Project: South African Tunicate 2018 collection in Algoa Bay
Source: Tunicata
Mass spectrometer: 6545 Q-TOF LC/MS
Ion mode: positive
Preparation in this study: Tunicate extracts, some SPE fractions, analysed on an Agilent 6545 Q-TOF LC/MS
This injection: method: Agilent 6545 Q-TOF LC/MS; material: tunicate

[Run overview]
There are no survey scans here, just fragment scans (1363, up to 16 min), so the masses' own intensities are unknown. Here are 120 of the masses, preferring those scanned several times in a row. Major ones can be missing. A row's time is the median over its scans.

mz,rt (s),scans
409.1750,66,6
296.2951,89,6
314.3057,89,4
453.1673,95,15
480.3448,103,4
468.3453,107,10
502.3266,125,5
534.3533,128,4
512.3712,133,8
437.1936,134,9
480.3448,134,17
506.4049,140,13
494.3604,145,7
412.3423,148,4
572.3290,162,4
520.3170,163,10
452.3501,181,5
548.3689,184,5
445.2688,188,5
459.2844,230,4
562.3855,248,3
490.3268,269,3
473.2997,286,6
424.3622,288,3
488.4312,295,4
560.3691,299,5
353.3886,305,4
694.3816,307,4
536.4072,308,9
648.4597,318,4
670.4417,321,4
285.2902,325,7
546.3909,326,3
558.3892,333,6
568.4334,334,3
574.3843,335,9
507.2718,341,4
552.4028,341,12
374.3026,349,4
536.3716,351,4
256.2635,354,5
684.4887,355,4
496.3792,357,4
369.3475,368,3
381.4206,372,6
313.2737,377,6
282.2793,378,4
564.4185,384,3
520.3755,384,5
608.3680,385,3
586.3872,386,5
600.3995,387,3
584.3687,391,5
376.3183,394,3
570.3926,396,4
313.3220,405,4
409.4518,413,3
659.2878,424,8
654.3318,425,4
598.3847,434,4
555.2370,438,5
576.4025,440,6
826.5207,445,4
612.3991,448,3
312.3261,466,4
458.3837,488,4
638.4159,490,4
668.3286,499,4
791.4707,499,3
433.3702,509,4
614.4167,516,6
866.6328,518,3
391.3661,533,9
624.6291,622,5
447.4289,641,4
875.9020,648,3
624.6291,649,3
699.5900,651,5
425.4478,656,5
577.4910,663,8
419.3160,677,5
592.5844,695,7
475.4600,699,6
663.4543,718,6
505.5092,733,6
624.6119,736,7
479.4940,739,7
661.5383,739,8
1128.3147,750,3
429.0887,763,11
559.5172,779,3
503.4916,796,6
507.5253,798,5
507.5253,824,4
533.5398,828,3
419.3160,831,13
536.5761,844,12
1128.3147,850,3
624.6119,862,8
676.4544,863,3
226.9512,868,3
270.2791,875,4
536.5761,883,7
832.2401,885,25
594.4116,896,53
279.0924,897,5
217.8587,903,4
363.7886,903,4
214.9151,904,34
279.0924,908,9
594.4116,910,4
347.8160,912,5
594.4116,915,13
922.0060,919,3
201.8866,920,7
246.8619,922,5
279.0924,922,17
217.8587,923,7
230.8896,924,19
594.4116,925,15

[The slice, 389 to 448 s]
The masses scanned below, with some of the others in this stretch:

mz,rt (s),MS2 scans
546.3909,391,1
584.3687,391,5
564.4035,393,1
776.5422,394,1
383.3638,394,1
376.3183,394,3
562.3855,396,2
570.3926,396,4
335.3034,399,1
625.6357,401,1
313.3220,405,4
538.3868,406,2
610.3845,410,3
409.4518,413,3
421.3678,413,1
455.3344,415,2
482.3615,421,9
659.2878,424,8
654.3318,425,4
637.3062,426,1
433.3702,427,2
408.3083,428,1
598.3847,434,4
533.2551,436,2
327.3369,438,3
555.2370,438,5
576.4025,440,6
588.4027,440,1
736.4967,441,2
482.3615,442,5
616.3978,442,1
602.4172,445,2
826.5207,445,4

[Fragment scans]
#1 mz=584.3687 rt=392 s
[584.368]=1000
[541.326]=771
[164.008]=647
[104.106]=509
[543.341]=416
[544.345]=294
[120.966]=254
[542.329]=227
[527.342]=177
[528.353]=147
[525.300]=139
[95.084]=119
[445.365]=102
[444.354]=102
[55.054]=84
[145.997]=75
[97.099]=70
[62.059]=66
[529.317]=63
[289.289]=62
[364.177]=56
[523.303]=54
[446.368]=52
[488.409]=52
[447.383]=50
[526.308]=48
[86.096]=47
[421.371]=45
Ion C29H56NNaO7P+, likely [M+Na]+ of C29H56NO7P; structure open.
Annotated peaks:
- 584.368 C29H56NNaO7P+ (precursor)
- 541.326 C27H51NaO7P+ loss of C2H5N
- 445.365 C27H50NaO3+
- 444.354 C23H52NNaO3P+
- 289.289 C21H37+
- 164.008 C2H8NNaO4P+
- 145.997 C2H6NNaO3P+
- 86.096 C5H12N+
- 55.054 C4H7+

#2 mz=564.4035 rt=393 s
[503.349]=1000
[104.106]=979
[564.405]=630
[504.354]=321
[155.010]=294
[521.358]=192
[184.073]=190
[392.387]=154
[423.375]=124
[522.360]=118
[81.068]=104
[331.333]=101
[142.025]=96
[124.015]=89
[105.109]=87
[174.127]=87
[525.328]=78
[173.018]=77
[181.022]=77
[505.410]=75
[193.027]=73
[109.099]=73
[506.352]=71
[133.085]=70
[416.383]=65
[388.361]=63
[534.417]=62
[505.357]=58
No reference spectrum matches. No confident formula. By mass alone: 174.127 C12H16N+, 104.106 C5H14NO+. Commonly read as 104.106 (choline), though other structures fit.

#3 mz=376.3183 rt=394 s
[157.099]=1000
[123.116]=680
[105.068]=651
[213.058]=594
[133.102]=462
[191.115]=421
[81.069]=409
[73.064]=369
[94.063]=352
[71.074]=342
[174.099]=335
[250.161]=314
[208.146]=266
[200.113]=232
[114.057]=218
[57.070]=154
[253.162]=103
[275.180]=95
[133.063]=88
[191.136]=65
The ion is C22H43NNaO2+. This ion alone may not settle the call.
Annotated peaks:
- 123.116 C9H15+
- 94.063 C4H9NNa+
- 81.069 C6H9+
- 73.064 C4H9O+
- 57.070 C4H9+

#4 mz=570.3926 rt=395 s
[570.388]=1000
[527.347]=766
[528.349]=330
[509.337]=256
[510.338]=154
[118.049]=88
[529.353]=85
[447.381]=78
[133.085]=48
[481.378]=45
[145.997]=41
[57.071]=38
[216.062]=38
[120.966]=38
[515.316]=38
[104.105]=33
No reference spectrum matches. No confident formula. By mass alone: 118.049 C4H8NO3+, 57.071 C4H9+.

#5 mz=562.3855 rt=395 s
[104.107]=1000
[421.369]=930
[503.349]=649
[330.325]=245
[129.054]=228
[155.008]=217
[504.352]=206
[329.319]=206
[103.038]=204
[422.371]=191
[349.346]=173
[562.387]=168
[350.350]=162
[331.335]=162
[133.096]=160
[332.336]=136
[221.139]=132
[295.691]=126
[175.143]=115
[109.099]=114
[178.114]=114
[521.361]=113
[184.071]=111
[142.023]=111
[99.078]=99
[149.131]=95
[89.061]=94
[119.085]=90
Appears at about the same time as scan 1, and together they fit one molecule, C29H56NO7P, as [M+Na]+ there and [M+H]+ here. That would make the ion C29H57NO7P+.
Annotated peaks:
- 562.387 C29H57NO7P+ (precursor)
- 521.361 C27H54O7P+ loss of C2H3N
- 503.349 C27H52O6P+ loss of C2H5NO
- 421.369 C27H49O3+
- 349.346 C24H45O+
- 331.335 C24H43+
- 329.319 C24H41+
- 129.054 C6H9O3+
- 119.085 C9H11+
- 104.107 C5H14NO+
- 103.038 C4H7O3+

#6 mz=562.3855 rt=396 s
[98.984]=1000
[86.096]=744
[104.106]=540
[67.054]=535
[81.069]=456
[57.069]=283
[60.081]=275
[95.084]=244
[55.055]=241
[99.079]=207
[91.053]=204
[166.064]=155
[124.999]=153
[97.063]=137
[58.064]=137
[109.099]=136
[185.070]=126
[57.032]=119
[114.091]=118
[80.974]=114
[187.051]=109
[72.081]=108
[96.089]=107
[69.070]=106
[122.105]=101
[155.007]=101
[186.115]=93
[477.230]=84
Appears at about the same time as scan 1, and the two masses fit one molecule, C29H56NO7P, as [M+Na]+ there and [M+H]+ here. Tentatively the lipid PE O-24:2 (C29H56NO7P, [M+H]+). This ion alone may not settle the call.
Annotated peaks:
- 187.051 C8H12O3P+
- 166.064 C12H8N+
- 124.999 C2H6O4P+
- 114.091 C6H12NO+
- 104.106 C5H14NO+
- 99.079 C6H11O+
- 98.984 H4O4P+
- 95.084 C7H11+
- 91.053 C7H7+
- 86.096 C5H12N+
- 81.069 C6H9+
- 80.974 H2O3P+
- 72.081 C4H10N+
- 69.070 C5H9+
- 67.054 C5H7+
- 60.081 C3H10N+
- 58.064 C3H8N+
- 57.069 C4H9+
- 55.055 C4H7+

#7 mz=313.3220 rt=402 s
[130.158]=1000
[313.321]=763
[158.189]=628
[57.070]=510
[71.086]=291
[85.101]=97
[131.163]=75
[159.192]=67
The ion is C19H41N2O+.
Annotated peaks:
- 313.321 C19H41N2O+ (precursor)
- 158.189 C10H24N+
- 130.158 C8H20N+
- 85.101 C6H13+
- 71.086 C5H11+
- 57.070 C4H9+

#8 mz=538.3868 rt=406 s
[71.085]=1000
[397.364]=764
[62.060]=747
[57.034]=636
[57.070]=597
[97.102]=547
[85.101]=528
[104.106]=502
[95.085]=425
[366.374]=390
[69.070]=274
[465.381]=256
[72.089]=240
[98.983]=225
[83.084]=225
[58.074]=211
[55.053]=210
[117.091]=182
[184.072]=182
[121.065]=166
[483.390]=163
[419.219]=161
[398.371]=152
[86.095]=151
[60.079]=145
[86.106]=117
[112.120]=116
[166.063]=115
The ion is C27H57NO7P+. Class: Glycerophospholipids.
Annotated peaks:
- 366.374 C24H48NO+
- 184.072 C5H15NO4P+
- 166.063 C5H13NO3P+
- 121.065 C8H9O+
- 117.091 C6H13O2+
- 104.106 C5H14NO+
- 98.983 H4O4P+
- 97.102 C7H13+
- 95.085 C7H11+
- 85.101 C6H13+
- 83.084 C6H11+
- 71.085 C5H11+
- 69.070 C5H9+
- 62.060 C2H8NO+
- 57.070 C4H9+
- 57.034 C3H5O+
- 55.053 C4H7+

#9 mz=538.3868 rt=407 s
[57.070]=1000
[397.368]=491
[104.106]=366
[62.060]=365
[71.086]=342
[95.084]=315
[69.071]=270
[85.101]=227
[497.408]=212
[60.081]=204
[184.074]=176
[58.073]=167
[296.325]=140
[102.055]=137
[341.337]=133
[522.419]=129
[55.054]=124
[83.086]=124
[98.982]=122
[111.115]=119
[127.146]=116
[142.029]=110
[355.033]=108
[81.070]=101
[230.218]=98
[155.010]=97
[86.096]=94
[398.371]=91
The ion is C27H57NO7P+.
Annotated peaks:
- 397.368 C25H49O3+
- 155.010 C3H8O5P+
- 102.055 C4H8NO2+
- 95.084 C7H11+
- 86.096 C5H12N+
- 85.101 C6H13+
- 83.086 C6H11+
- 81.070 C6H9+
- 71.086 C5H11+
- 62.060 C2H8NO+
- 60.081 C3H10N+
- 57.070 C4H9+
- 55.054 C4H7+

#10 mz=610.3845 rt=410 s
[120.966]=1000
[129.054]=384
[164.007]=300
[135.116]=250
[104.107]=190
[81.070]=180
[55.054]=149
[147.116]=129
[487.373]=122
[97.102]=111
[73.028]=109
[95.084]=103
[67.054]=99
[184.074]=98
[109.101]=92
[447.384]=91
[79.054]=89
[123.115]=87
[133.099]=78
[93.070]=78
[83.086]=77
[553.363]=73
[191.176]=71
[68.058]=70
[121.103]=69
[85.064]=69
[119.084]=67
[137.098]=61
Ion formula probably C31H58NNaO7P+.
Annotated peaks:
- 487.373 C29H52NaO4+
- 447.384 C29H51O3+
- 164.007 C2H8NNaO4P+
- 147.116 C11H15+
- 135.116 C10H15+
- 129.054 C6H9O3+
- 109.101 C8H13+
- 104.107 C5H14NO+
- 97.102 C7H13+
- 93.070 C7H9+
- 85.064 C5H9O+
- 83.086 C6H11+
- 81.070 C6H9+
- 79.054 C6H7+
- 73.028 C3H5O2+
- 67.054 C5H7+
- 55.054 C4H7+

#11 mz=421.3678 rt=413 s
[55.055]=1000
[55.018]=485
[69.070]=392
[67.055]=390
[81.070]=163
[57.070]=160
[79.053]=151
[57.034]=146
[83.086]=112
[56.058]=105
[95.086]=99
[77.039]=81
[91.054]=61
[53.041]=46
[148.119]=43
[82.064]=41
Ion formula probably C27H49O3+.
Annotated peaks:
- 95.086 C7H11+
- 91.054 C7H7+
- 83.086 C6H11+
- 81.070 C6H9+
- 79.053 C6H7+
- 77.039 C6H5+
- 69.070 C5H9+
- 67.055 C5H7+
- 57.070 C4H9+
- 57.034 C3H5O+
- 55.055 C4H7+
- 55.018 C3H3O+

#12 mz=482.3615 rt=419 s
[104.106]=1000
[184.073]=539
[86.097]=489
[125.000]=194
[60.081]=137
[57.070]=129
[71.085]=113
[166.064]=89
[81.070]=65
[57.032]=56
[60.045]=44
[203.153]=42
Ion C24H53NO6P+, likely [M+H]+ of C24H52NO6P; structure open.
Annotated peaks:
- 184.073 C5H15NO4P+
- 125.000 C2H6O4P+
- 104.106 C5H14NO+
- 86.097 C5H12N+
- 81.070 C6H9+
- 71.085 C5H11+
- 60.081 C3H10N+
- 60.045 C2H6NO+
- 57.070 C4H9+
- 57.032 C3H5O+

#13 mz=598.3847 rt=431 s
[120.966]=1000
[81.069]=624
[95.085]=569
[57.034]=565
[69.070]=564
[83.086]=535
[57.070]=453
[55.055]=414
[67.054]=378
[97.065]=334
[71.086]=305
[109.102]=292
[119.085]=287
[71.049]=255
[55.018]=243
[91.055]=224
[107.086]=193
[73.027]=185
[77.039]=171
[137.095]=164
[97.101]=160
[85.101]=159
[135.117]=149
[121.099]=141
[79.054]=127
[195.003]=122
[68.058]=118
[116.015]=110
Ion formula probably C30H58NNaO7P+. Class: Glycerophospholipids. This scan alone may not settle the call.
Annotated peaks:
- 195.003 C3H9NaO6P+
- 137.095 C9H13O+
- 135.117 C10H15+
- 119.085 C9H11+
- 109.102 C8H13+
- 97.101 C7H13+
- 97.065 C6H9O+
- 95.085 C7H11+
- 85.101 C6H13+
- 83.086 C6H11+
- 81.069 C6H9+
- 79.054 C6H7+
- 77.039 C6H5+
- 73.027 C3H5O2+
- 71.086 C5H11+
- 71.049 C4H7O+
- 69.070 C5H9+
- 67.054 C5H7+
- 57.070 C4H9+
- 57.034 C3H5O+
- 55.055 C4H7+
- 55.018 C3H3O+

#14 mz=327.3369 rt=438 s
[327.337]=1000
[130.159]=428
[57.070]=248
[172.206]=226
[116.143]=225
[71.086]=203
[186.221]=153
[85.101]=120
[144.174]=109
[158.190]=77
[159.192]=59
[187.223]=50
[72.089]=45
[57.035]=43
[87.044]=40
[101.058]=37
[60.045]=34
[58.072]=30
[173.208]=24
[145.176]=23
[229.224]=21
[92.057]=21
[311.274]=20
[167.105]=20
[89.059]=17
Ion C20H43N2O+, likely [M+H]+ of C20H42N2O; structure open.
Structure candidates for C20H42N2O [M+H]+, most likely first:
- 1-decyl-3-nonylurea, CCCCCCCCCCNC(=O)NCCCCCCCCC (9%)
- 1-octyl-3-undecylurea, CCCCCCCCCCCNC(=O)NCCCCCCCC (5%)
- something else (86%)
Annotated peaks:
- 327.337 C20H43N2O+ (precursor)
- 186.221 C12H28N+
- 172.206 C11H26N+
- 158.190 C10H24N+
- 144.174 C9H22N+
- 130.159 C8H20N+
- 116.143 C7H18N+
- 85.101 C6H13+
- 71.086 C5H11+
- 60.045 C2H6NO+
- 57.070 C4H9+

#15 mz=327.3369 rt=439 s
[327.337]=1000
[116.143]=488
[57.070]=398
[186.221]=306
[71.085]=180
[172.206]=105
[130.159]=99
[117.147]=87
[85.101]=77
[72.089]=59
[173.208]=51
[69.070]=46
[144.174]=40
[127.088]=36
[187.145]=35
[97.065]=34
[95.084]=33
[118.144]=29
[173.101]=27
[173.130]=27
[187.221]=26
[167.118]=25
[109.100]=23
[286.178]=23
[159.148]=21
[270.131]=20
Ion C20H43N2O+, likely [M+H]+ of C20H42N2O; structure open. Class: Organic carbonic acids and derivatives.
Structure candidates for C20H42N2O [M+H]+, most likely first:
- 1-dodecyl-3-heptylurea, CCCCCCCCCCCCNC(=O)NCCCCCCC (50%)
- something else (50%)
Annotated peaks:
- 327.337 C20H43N2O+ (precursor)
- 186.221 C12H28N+
- 172.206 C11H26N+
- 144.174 C9H22N+
- 130.159 C8H20N+
- 116.143 C7H18N+
- 109.100 C8H13+
- 97.065 C6H9O+
- 85.101 C6H13+
- 71.085 C5H11+
- 69.070 C5H9+
- 57.070 C4H9+

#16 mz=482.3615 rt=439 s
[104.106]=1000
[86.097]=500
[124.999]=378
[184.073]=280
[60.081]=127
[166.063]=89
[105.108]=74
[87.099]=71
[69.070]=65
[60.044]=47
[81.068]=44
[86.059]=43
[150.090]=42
[M+H]+ of C24H52NO6P. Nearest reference: LPC O-16:0; the fit is partial.
Annotated peaks:
- 184.073 C5H15NO4P+
- 124.999 C2H6O4P+
- 104.106 C5H14NO+
- 86.097 C5H12N+
- 60.081 C3H10N+

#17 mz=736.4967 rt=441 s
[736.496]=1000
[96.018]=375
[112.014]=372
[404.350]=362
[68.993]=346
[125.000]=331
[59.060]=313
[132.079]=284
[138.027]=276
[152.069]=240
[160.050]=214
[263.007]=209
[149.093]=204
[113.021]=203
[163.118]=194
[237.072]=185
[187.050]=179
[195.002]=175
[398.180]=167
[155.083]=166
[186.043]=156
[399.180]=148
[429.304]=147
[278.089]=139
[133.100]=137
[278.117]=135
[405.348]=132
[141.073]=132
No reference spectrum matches. No confident formula. By mass alone: 133.100 C10H13+, 59.060 C2H7N2+.

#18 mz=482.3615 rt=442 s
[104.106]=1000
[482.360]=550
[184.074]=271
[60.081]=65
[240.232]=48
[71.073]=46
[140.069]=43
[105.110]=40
Level 3: C24H52NO6P | [M+H]+ | LPC O-16:0 or isomer. The isomer PC O-16:0 fits about as well.
Annotated peaks:
- 482.360 C24H53NO6P+ (precursor)
- 184.074 C5H15NO4P+
- 104.106 C5H14NO+
- 60.081 C3H10N+

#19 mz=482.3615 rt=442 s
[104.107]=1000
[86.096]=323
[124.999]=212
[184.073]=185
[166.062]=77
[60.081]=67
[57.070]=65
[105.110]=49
C24H52NO6P, seen as [M+H]+: LPC O-16:0.
Annotated peaks:
- 184.073 C5H15NO4P+
- 124.999 C2H6O4P+
- 104.107 C5H14NO+
- 86.096 C5H12N+
- 60.081 C3H10N+
- 57.070 C4H9+

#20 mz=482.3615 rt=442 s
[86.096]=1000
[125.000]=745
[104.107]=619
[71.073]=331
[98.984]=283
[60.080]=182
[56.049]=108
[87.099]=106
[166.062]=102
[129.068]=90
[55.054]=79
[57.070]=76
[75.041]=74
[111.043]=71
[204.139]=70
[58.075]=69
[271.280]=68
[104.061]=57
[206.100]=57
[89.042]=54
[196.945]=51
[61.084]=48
Ion C24H53NO6P+, likely [M+H]+ of C24H52NO6P; structure open. Class: Glycerophospholipids.
Annotated peaks:
- 204.139 C13H18NO+
- 166.062 C5H13NO3P+
- 125.000 C2H6O4P+
- 111.043 C6H7O2+
- 104.107 C5H14NO+
- 98.984 H4O4P+
- 86.096 C5H12N+
- 60.080 C3H10N+
- 57.070 C4H9+
- 56.049 C3H6N+
- 55.054 C4H7+

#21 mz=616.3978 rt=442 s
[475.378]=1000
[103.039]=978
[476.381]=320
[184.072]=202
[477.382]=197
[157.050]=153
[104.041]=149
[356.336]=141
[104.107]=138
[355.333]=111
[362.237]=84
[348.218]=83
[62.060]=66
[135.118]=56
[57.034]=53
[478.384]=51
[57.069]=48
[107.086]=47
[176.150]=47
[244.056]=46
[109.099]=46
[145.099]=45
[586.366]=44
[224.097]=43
The ion is C32H59NO8P+. Class: Glycerophospholipids.
Annotated peaks:
- 475.378 C30H51O4+
- 355.333 C26H43+
- 348.218 C20H30NO4+
- 184.072 C5H15NO4P+
- 157.050 C7H9O4+
- 107.086 C8H11+
- 104.107 C5H14NO+
- 103.039 C4H7O3+
- 62.060 C2H8NO+
- 57.069 C4H9+
- 57.034 C3H5O+

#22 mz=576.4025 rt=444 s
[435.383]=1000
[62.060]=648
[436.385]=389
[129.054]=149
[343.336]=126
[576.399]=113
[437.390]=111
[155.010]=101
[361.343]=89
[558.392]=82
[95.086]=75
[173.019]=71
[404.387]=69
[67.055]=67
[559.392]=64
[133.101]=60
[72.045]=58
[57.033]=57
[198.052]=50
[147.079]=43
Ion formula probably C30H59NO7P+.
Annotated peaks:
- 576.399 C30H59NO7P+ (precursor)
- 558.392 C30H57NO6P+ loss of H2O
- 435.383 C28H51O3+
- 404.387 C27H50NO+
- 361.343 C25H45O+
- 343.336 C25H43+
- 198.052 C5H13NO5P+
- 155.010 C3H8O5P+
- 147.079 C10H11O+
- 133.101 C10H13+
- 129.054 C6H9O3+
- 95.086 C7H11+
- 72.045 C3H6NO+
- 67.055 C5H7+
- 62.060 C2H8NO+
- 57.033 C3H5O+

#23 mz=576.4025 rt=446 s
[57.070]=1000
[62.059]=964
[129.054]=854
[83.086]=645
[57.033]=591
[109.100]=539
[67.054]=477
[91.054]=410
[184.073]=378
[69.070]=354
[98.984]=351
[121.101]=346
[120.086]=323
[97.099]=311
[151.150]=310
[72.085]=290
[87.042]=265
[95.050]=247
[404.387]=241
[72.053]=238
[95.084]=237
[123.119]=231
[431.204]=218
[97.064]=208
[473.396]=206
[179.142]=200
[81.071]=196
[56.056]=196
Ion formula probably C30H59NO7P+.
Annotated peaks:
- 404.387 C27H50NO+
- 184.073 C5H15NO4P+
- 179.142 C12H19O+
- 129.054 C6H9O3+
- 121.101 C9H13+
- 98.984 H4O4P+
- 97.064 C6H9O+
- 95.050 C6H7O+
- 91.054 C7H7+
- 83.086 C6H11+
- 69.070 C5H9+
- 67.054 C5H7+
- 62.059 C2H8NO+
- 57.070 C4H9+
- 57.033 C3H5O+

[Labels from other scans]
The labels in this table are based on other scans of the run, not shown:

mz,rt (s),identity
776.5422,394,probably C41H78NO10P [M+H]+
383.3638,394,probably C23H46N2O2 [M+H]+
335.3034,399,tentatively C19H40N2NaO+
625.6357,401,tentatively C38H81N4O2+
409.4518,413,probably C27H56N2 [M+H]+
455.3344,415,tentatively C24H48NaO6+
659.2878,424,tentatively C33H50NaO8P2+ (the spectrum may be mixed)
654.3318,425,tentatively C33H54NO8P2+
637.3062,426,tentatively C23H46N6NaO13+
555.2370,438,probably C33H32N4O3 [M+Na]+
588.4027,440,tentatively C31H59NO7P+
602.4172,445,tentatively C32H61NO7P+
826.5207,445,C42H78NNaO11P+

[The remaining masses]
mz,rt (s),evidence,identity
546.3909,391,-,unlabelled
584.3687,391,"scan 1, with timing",probably [M+Na]+ of the molecule that gives 562.3855 (tentatively PE O-24:2)
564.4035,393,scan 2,unlabelled
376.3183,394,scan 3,probably C22H43NNaO2+
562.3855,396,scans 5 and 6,"tentatively PE O-24:2, C29H56NO7P [M+H]+"
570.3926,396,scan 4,unlabelled
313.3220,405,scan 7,C19H41N2O+
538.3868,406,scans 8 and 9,C27H57NO7P+
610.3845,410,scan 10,tentatively C31H58NNaO7P+
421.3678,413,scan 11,tentatively C27H49O3+
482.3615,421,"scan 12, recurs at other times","probably C24H52NO6P [M+H]+ (perhaps background, or a peak's tail)"
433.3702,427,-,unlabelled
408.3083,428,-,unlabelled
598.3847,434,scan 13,tentatively C30H58NNaO7P+
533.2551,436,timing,probably [M+H]+ of the molecule that gives 555.2370 (C33H32N4O3)
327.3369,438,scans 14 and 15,probably C20H42N2O [M+H]+
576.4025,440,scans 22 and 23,tentatively C30H59NO7P+
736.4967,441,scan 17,unlabelled
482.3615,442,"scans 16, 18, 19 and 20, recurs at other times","putatively LPC O-16:0, C24H52NO6P [M+H]+ (perhaps background, or a peak's tail)"
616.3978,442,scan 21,C32H59NO8P+

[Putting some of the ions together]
- At 396 s, 2 masses probably come from one molecule, tentatively PE O-24:2 (C29H56NO7P): 562.3855 [M+H]+ and 584.3687 [M+Na]+.
- At 438 s, 2 masses probably come from one molecule, C33H32N4O3: 555.2370 [M+Na]+ and 533.2551 [M+H]+.